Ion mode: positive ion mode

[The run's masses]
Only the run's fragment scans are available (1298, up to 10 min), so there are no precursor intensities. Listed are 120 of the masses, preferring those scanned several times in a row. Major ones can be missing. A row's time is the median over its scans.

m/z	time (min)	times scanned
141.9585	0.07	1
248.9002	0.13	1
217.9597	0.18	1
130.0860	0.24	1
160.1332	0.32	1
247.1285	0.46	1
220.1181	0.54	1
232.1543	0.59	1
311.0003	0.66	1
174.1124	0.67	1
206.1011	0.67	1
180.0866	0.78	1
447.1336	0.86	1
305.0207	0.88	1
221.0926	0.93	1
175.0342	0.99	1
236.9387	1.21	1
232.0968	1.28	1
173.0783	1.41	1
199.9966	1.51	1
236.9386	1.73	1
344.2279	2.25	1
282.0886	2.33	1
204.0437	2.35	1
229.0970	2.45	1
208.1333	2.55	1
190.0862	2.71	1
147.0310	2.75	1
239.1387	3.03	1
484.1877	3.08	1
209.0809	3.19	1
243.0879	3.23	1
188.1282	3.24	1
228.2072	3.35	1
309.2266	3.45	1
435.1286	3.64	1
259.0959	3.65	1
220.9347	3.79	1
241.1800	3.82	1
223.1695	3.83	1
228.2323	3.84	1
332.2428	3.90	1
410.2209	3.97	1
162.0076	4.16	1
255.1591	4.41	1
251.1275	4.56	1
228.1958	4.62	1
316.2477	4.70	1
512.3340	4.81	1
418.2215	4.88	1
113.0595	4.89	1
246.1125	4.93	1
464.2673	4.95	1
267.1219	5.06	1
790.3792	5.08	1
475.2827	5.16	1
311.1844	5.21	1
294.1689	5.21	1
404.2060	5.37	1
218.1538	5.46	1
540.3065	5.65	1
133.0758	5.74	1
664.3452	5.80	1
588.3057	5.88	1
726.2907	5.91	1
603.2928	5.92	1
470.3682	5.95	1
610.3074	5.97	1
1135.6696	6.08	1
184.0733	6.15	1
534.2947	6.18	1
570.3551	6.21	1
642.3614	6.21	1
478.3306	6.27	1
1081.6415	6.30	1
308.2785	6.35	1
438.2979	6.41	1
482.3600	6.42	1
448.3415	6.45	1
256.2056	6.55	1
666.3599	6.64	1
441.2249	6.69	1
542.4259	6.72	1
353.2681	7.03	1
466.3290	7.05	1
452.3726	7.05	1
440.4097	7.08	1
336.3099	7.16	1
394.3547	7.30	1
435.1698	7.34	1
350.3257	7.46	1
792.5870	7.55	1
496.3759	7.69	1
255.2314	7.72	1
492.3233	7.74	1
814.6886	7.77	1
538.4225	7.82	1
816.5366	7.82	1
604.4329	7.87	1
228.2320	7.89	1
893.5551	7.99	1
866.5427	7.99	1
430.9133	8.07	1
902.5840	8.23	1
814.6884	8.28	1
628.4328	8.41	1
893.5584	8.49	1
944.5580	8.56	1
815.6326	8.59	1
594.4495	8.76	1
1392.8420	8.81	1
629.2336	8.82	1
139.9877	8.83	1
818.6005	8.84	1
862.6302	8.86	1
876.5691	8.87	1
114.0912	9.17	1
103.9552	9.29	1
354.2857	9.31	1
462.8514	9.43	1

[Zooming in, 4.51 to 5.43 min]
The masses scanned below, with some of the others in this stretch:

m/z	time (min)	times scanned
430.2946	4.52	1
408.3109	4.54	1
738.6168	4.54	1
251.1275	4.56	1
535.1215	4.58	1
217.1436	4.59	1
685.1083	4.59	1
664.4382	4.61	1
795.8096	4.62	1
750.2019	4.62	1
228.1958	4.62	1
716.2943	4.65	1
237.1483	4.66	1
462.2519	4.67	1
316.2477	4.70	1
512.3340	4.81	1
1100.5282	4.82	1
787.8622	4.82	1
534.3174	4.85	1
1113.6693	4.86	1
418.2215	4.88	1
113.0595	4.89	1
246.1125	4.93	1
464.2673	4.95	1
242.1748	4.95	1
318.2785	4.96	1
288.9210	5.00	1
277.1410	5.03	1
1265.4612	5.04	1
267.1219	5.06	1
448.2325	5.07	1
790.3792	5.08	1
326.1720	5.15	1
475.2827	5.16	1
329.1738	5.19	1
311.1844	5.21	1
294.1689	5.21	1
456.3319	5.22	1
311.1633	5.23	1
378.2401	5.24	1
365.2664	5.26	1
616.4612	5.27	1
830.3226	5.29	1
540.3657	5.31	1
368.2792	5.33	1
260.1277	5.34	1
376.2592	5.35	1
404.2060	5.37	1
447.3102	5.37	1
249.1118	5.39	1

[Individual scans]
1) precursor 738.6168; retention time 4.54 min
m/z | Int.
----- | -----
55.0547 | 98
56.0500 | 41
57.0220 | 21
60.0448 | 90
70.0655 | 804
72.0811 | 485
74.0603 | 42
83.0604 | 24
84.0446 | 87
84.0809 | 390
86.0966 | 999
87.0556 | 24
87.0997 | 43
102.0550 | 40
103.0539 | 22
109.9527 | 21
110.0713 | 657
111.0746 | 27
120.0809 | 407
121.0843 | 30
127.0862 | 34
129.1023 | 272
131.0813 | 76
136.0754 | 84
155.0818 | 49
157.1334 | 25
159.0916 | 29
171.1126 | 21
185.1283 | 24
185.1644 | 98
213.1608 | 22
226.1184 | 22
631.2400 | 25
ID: Small ions: 131.0813 C5H11N2O2+, 129.1023 C6H13N2O+, 120.0809 C8H10N+, 110.0713 C5H8N3+, 86.0966 C5H12N+, 84.0809 C5H10N+, 84.0446 C4H6NO+, 72.0811 C4H10N+, 70.0655 C4H8N+, 60.0448 C2H6NO+, 55.0547 C4H7+. Commonly read as 120.0809 (phenylalanine immonium), 110.0713 (histidine immonium), 86.0966 (leucine or isoleucine immonium), though other structures fit.

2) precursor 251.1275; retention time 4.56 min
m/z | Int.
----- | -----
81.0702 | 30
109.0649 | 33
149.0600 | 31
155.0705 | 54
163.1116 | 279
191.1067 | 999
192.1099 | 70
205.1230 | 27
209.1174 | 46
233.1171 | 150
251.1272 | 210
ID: The ion is C14H19O4+. Estimated probability 1.00.
Fragment ions:
  155.0705 = C8H11O3+ (loss of C6H8O)
  163.1116 = C11H15O+ (loss of C3H4O3)
  191.1067 = C12H15O2+ (loss of C2H4O2)
  209.1174 = C12H17O3+ (loss of C2H2O)
  233.1171 = C14H17O3+ (loss of H2O)
  251.1272 = C14H19O4+ precursor

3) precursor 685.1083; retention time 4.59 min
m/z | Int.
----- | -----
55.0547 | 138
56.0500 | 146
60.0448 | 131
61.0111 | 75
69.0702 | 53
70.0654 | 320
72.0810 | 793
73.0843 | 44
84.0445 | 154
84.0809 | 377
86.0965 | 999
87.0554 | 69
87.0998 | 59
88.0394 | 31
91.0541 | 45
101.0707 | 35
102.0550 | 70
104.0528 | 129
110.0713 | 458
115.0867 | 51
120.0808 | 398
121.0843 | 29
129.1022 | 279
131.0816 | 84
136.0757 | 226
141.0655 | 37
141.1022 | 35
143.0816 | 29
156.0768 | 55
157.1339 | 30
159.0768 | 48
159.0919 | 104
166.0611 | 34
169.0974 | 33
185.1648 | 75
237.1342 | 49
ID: Small ions: 159.0919 C10H11N2+, 156.0768 C6H10N3O2+, 136.0757 C8H10NO+, 131.0816 C5H11N2O2+, 129.1022 C6H13N2O+, 120.0808 C8H10N+, 115.0867 C5H11N2O+, 110.0713 C5H8N3+, 102.0550 C4H8NO2+, 87.0554 C3H7N2O+, 86.0965 C5H12N+, 84.0809 C5H10N+, 84.0445 C4H6NO+, 72.0810 C4H10N+, 70.0654 C4H8N+, 69.0702 C5H9+, 60.0448 C2H6NO+, 56.0500 C3H6N+, 55.0547 C4H7+. Commonly read as 136.0757 (tyrosine immonium), 120.0808 (phenylalanine immonium), 110.0713 (histidine immonium), though other structures fit.

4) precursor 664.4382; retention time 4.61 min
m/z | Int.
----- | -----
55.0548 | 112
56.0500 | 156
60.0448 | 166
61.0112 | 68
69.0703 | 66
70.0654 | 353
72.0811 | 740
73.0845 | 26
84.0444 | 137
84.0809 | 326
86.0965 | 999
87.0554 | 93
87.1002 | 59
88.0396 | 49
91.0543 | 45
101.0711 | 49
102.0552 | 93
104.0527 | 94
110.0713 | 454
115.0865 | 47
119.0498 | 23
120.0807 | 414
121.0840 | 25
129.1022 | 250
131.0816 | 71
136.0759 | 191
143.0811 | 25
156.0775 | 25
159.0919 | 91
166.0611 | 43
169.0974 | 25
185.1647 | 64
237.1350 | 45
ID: Small ions: 159.0919 C10H11N2+, 136.0759 C8H10NO+, 131.0816 C5H11N2O2+, 129.1022 C6H13N2O+, 120.0807 C8H10N+, 110.0713 C5H8N3+, 102.0552 C4H8NO2+, 87.0554 C3H7N2O+, 86.0965 C5H12N+, 84.0809 C5H10N+, 84.0444 C4H6NO+, 72.0811 C4H10N+, 70.0654 C4H8N+, 69.0703 C5H9+, 60.0448 C2H6NO+, 56.0500 C3H6N+, 55.0548 C4H7+. Commonly read as 136.0759 (tyrosine immonium), 120.0807 (phenylalanine immonium), 110.0713 (histidine immonium), though other structures fit.

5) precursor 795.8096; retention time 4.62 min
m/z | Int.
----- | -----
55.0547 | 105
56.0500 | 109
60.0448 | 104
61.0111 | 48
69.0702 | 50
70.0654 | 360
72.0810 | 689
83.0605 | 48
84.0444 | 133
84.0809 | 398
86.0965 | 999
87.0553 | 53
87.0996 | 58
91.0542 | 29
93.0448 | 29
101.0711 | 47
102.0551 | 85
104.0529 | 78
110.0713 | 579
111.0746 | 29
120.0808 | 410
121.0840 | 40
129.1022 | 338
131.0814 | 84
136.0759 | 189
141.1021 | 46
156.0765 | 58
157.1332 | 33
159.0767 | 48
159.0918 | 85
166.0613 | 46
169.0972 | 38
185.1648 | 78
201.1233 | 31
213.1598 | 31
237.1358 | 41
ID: Small ions: 159.0918 C10H11N2+, 156.0765 C6H10N3O2+, 136.0759 C8H10NO+, 131.0814 C5H11N2O2+, 129.1022 C6H13N2O+, 120.0808 C8H10N+, 110.0713 C5H8N3+, 102.0551 C4H8NO2+, 87.0553 C3H7N2O+, 86.0965 C5H12N+, 84.0809 C5H10N+, 84.0444 C4H6NO+, 72.0810 C4H10N+, 70.0654 C4H8N+, 60.0448 C2H6NO+, 56.0500 C3H6N+, 55.0547 C4H7+. Commonly read as 136.0759 (tyrosine immonium), 120.0808 (phenylalanine immonium), 110.0713 (histidine immonium), though other structures fit.

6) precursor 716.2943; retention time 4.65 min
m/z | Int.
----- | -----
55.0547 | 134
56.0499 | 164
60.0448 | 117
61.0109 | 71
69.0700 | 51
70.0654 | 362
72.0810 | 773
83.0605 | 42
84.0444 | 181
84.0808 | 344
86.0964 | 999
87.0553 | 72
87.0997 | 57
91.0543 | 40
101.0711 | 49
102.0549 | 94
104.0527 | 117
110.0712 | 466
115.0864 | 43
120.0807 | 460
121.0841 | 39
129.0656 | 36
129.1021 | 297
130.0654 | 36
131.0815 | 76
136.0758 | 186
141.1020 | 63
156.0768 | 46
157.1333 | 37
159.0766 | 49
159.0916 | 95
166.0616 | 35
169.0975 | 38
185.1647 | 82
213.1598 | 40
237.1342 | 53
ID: Small ions: 159.0916 C10H11N2+, 136.0758 C8H10NO+, 131.0815 C5H11N2O2+, 129.1021 C6H13N2O+, 120.0807 C8H10N+, 110.0712 C5H8N3+, 102.0549 C4H8NO2+, 87.0553 C3H7N2O+, 86.0964 C5H12N+, 84.0808 C5H10N+, 84.0444 C4H6NO+, 72.0810 C4H10N+, 70.0654 C4H8N+, 69.0700 C5H9+, 60.0448 C2H6NO+, 56.0499 C3H6N+, 55.0547 C4H7+. Commonly read as 136.0758 (tyrosine immonium), 120.0807 (phenylalanine immonium), 110.0712 (histidine immonium), though other structures fit.

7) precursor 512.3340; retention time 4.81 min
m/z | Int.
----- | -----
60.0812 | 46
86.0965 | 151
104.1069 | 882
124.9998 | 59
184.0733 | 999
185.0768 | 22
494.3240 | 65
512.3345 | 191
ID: A weak lead: LPC 16:0;O, C24H50NO8P, [M+H]+. Estimated probability 0.99.
Fragment ions:
  60.0812 = C3H10N+
  86.0965 = C5H12N+
  104.1069 = C5H14NO+
  124.9998 = C2H6O4P+
  184.0733 = C5H15NO4P+
  494.3240 = C24H49NO7P+ (loss of H2O)
  512.3345 = C24H51NO8P+ precursor

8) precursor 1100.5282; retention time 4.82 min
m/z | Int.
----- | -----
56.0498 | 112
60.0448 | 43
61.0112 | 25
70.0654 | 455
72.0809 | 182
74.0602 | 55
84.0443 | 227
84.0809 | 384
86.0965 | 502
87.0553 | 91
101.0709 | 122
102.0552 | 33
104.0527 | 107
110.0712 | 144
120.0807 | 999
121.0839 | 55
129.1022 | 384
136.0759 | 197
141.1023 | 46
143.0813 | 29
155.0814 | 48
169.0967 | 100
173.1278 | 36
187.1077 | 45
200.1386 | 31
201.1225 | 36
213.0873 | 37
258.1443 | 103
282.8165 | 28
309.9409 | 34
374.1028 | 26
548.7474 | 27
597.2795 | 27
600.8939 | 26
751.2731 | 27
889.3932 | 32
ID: Small ions: 136.0759 C8H10NO+, 129.1022 C6H13N2O+, 120.0807 C8H10N+, 110.0712 C5H8N3+, 101.0709 C4H9N2O+, 87.0553 C3H7N2O+, 86.0965 C5H12N+, 84.0809 C5H10N+, 84.0443 C4H6NO+, 74.0602 C3H8NO+, 72.0809 C4H10N+, 70.0654 C4H8N+, 56.0498 C3H6N+. Commonly read as 136.0759 (tyrosine immonium), 120.0807 (phenylalanine immonium), 86.0965 (leucine or isoleucine immonium), though other structures fit.

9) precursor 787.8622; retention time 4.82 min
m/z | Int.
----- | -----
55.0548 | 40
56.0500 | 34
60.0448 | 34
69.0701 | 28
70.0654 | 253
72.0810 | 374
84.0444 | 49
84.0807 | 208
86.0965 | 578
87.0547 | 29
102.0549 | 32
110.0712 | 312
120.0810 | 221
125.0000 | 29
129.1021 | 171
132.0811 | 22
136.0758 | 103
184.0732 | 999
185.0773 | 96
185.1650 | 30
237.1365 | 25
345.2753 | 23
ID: Small ions: 136.0758 C8H10NO+, 129.1021 C6H13N2O+, 120.0810 C8H10N+, 110.0712 C5H8N3+, 86.0965 C5H12N+, 84.0807 C5H10N+, 72.0810 C4H10N+, 70.0654 C4H8N+. Commonly read as 120.0810 (phenylalanine immonium), 110.0712 (histidine immonium), 84.0807 (lysine or pipecolate immonium), though other structures fit.

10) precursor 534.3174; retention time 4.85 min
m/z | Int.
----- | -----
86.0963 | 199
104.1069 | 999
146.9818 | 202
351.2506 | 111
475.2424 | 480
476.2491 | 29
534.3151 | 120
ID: Appears at about the same time as scan 7, and the two masses fit one molecule, C24H50NO8P, as [M+H]+ there and [M+Na]+ here. A weak lead: LPC 16:0;O, C24H50NO8P, [M+Na]+. Estimated probability 0.97.
Fragment ions:
  86.0963 = C5H12N+
  104.1069 = C5H14NO+
  146.9818 = C2H5NaO4P+
  351.2506 = C19H36NaO4+
  475.2424 = C21H41NaO8P+ (loss of C3H9N)
  534.3151 = C24H50NNaO8P+ precursor

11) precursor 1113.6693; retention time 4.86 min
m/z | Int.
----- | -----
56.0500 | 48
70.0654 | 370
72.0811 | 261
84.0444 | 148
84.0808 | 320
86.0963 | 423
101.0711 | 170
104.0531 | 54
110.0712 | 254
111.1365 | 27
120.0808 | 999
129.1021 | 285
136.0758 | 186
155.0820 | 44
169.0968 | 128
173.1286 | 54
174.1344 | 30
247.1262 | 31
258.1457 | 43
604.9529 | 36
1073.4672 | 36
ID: Small ions: 173.1286 C8H17N2O2+, 136.0758 C8H10NO+, 129.1021 C6H13N2O+, 120.0808 C8H10N+, 110.0712 C5H8N3+, 101.0711 C4H9N2O+, 86.0963 C5H12N+, 84.0808 C5H10N+, 84.0444 C4H6NO+, 72.0811 C4H10N+, 70.0654 C4H8N+. Commonly read as 136.0758 (tyrosine immonium), 120.0808 (phenylalanine immonium), 110.0712 (histidine immonium), though other structures fit.

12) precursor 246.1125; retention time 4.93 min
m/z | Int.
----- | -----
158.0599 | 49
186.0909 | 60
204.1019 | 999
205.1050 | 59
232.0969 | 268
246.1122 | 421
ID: The ion is C14H16NO3+. Estimated probability 0.99.
Fragment ions:
  158.0599 = C10H8NO+ (loss of C4H8O2)
  186.0909 = C12H12NO+ (loss of C2H4O2)
  204.1019 = C12H14NO2+ (loss of C2H2O)
  232.0969 = C13H14NO3+ (loss of CH2)
  246.1122 = C14H16NO3+ precursor

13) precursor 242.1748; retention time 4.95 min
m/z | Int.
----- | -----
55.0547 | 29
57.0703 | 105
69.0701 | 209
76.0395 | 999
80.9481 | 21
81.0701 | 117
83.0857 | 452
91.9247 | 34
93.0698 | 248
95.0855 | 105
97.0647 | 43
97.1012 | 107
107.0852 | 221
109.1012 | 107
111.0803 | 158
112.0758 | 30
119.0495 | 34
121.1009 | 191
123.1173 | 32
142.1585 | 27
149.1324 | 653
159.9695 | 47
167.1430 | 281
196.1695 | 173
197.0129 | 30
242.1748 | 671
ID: The ion is C13H24NO3+. Estimated probability 1.00.
Fragment ions:
  57.0703 = C4H9+
  69.0701 = C5H9+
  76.0395 = C2H6NO2+
  81.0701 = C6H9+
  83.0857 = C6H11+
  93.0698 = C7H9+
  95.0855 = C7H11+
  97.0647 = C6H9O+
  97.1012 = C7H13+
  107.0852 = C8H11+
  109.1012 = C8H13+
  111.0803 = C7H11O+
  121.1009 = C9H13+
  149.1324 = C11H17+ (loss of C2H7NO3)
  167.1430 = C11H19O+ (loss of C2H5NO2)
  196.1695 = C12H22NO+ (loss of CH2O2)
  242.1748 = C13H24NO3+ precursor

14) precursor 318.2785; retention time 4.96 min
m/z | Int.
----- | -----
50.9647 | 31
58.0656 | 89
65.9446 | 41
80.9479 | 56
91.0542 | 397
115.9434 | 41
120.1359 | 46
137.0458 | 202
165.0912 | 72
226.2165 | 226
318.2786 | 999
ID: Small ions: 91.0542 C7H7+, 58.0656 C3H8N+. Commonly read as 91.0542 (benzyl or tropylium), though other structures fit.

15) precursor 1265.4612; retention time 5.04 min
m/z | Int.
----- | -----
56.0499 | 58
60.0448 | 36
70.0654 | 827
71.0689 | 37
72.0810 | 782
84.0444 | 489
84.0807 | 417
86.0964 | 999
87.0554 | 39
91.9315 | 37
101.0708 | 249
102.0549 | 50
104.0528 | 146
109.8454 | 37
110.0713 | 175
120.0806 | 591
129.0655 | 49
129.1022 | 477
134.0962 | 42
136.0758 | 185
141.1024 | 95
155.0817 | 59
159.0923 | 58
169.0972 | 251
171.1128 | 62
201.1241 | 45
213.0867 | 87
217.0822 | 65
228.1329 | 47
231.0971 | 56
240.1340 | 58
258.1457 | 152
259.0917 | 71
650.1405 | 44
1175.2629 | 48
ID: Small ions: 171.1128 C8H15N2O2+, 169.0972 C8H13N2O2+, 159.0923 C10H11N2+, 155.0817 C7H11N2O2+, 141.1024 C7H13N2O+, 136.0758 C8H10NO+, 129.1022 C6H13N2O+, 120.0806 C8H10N+, 110.0713 C5H8N3+, 102.0549 C4H8NO2+, 101.0708 C4H9N2O+, 86.0964 C5H12N+, 84.0807 C5H10N+, 84.0444 C4H6NO+, 72.0810 C4H10N+, 70.0654 C4H8N+, 56.0499 C3H6N+. Commonly read as 136.0758 (tyrosine immonium), 120.0806 (phenylalanine immonium), 110.0713 (histidine immonium), though other structures fit.

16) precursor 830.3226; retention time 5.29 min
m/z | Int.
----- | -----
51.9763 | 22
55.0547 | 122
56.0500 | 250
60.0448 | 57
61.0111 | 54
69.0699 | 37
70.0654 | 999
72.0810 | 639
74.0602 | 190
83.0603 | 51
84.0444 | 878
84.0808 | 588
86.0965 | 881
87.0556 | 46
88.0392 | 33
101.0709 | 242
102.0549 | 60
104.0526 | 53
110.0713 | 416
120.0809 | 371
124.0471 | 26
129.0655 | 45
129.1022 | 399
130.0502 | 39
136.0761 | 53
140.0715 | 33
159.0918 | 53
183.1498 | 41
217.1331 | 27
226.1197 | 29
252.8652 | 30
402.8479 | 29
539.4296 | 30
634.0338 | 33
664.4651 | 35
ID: Small ions: 159.0918 C10H11N2+, 136.0761 C8H10NO+, 129.1022 C6H13N2O+, 120.0809 C8H10N+, 110.0713 C5H8N3+, 102.0549 C4H8NO2+, 101.0709 C4H9N2O+, 86.0965 C5H12N+, 84.0808 C5H10N+, 84.0444 C4H6NO+, 83.0603 C4H7N2+, 74.0602 C3H8NO+, 72.0810 C4H10N+, 70.0654 C4H8N+, 60.0448 C2H6NO+, 56.0500 C3H6N+, 55.0547 C4H7+. Commonly read as 120.0809 (phenylalanine immonium), 110.0713 (histidine immonium), 86.0965 (leucine or isoleucine immonium), though other structures fit.

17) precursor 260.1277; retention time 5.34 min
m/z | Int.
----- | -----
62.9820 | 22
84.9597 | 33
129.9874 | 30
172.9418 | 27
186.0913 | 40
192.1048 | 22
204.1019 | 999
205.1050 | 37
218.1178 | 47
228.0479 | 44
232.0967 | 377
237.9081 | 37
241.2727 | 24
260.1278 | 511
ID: Likely formula C15H17NO3 ([M+H]+, ion C15H18NO3+). Estimated probability 0.86.
Fragment ions:
  204.1019 = C12H14NO2+ (loss of C3H4O)
  218.1178 = C13H16NO2+ (loss of C2H2O)
  232.0967 = C13H14NO3+ (loss of C2H4)
  260.1278 = C15H18NO3+ precursor

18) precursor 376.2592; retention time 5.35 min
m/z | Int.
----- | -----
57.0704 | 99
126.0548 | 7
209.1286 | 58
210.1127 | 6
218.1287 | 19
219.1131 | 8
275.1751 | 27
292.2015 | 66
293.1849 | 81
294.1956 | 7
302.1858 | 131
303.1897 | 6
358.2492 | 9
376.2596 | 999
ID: The ion is C21H34N3O3+. Estimated probability 0.93.
Fragment ions:
  57.0704 = C4H9+
  126.0548 = C6H8NO2+
  209.1286 = C11H17N2O2+
  210.1127 = C11H16NO3+
  218.1287 = C12H16N3O+
  219.1131 = C12H15N2O2+
  275.1751 = C16H23N2O2+
  292.2015 = C16H26N3O2+ (loss of C5H8O)
  293.1849 = C16H25N2O3+ (loss of C5H9N)
  294.1956 = C19H24N3+
  302.1858 = C17H24N3O2+ (loss of C4H10O)
  358.2492 = C21H32N3O2+ (loss of H2O)
  376.2596 = C21H34N3O3+ precursor

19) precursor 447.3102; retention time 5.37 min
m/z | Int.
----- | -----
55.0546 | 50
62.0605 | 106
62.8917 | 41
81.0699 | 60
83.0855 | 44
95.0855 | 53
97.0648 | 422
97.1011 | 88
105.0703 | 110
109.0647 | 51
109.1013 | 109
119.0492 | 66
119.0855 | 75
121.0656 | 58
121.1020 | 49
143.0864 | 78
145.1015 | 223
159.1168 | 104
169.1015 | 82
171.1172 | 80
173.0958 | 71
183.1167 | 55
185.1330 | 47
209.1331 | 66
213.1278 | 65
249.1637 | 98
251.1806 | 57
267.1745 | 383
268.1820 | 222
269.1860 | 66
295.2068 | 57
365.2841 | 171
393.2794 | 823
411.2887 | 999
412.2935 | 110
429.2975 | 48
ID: The ion is C27H43O5+. Estimated probability 0.98.
Fragment ions:
  55.0546 = C4H7+
  81.0699 = C6H9+
  83.0855 = C6H11+
  95.0855 = C7H11+
  97.0648 = C6H9O+
  97.1011 = C7H13+
  105.0703 = C8H9+
  109.0647 = C7H9O+
  109.1013 = C8H13+
  119.0492 = C8H7O+
  119.0855 = C9H11+
  121.0656 = C8H9O+
  121.1020 = C9H13+
  143.0864 = C11H11+
  145.1015 = C11H13+
  159.1168 = C12H15+
  169.1015 = C13H13+
  171.1172 = C13H15+
  173.0958 = C12H13O+
  183.1167 = C14H15+
  185.1330 = C14H17+
  209.1331 = C16H17+
  213.1278 = C15H17O+
  268.1820 = C19H24O+•
  365.2841 = C26H37O+
  393.2794 = C27H37O2+ (loss of 3 H2O)
  411.2887 = C27H39O3+ (loss of 2 H2O)

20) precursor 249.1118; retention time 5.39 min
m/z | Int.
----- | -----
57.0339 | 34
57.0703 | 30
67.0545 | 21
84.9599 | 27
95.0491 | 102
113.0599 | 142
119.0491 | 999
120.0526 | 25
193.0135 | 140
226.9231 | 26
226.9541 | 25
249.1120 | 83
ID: The ion is C14H17O4+. Estimated probability 0.94.
Fragment ions:
  95.0491 = C6H7O+
  113.0599 = C6H9O2+
  119.0491 = C8H7O+
  249.1120 = C14H17O4+ precursor

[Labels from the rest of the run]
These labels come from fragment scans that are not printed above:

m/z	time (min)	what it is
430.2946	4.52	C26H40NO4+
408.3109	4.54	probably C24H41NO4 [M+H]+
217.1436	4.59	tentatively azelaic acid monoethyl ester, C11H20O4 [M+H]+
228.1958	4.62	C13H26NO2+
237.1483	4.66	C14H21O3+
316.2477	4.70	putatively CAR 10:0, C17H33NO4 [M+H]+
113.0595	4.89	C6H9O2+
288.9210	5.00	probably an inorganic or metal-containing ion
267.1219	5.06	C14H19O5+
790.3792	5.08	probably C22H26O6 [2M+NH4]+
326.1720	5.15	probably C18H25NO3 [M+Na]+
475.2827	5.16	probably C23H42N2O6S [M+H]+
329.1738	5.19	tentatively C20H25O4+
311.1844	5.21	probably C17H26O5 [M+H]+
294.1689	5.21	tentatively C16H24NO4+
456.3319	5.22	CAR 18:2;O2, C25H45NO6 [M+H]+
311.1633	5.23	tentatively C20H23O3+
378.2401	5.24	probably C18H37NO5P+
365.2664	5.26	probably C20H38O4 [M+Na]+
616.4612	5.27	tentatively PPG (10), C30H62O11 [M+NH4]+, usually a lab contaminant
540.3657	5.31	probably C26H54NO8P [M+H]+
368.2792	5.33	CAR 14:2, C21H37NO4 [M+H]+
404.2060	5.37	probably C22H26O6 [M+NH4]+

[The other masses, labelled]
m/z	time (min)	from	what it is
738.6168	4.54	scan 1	unlabelled
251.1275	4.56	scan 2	C14H19O4+
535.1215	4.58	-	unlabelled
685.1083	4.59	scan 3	unlabelled
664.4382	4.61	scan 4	unlabelled
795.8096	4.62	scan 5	unlabelled
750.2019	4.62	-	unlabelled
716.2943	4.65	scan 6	unlabelled
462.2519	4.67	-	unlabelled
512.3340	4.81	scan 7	tentatively LPC 16:0;O, C24H50NO8P [M+H]+
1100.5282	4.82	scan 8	unlabelled
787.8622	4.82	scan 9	unlabelled
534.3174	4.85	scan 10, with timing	probably [M+Na]+ of the molecule that gives 512.3340 (tentatively LPC 16:0;O)
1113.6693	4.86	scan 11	unlabelled
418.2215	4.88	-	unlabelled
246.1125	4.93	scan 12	C14H16NO3+
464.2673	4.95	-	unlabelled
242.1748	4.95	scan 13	C13H24NO3+
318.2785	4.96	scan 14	unlabelled
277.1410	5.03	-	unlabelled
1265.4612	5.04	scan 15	unlabelled
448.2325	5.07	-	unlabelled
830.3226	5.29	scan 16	unlabelled
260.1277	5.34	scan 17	probably C15H17NO3 [M+H]+
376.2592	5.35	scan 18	C21H34N3O3+
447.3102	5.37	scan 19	C27H43O5+
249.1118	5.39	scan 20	C14H17O4+

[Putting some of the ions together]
- At 4.81 min, 2 masses probably come from one molecule, tentatively LPC 16:0;O (C24H50NO8P): 512.3340 [M+H]+ and 534.3174 [M+Na]+.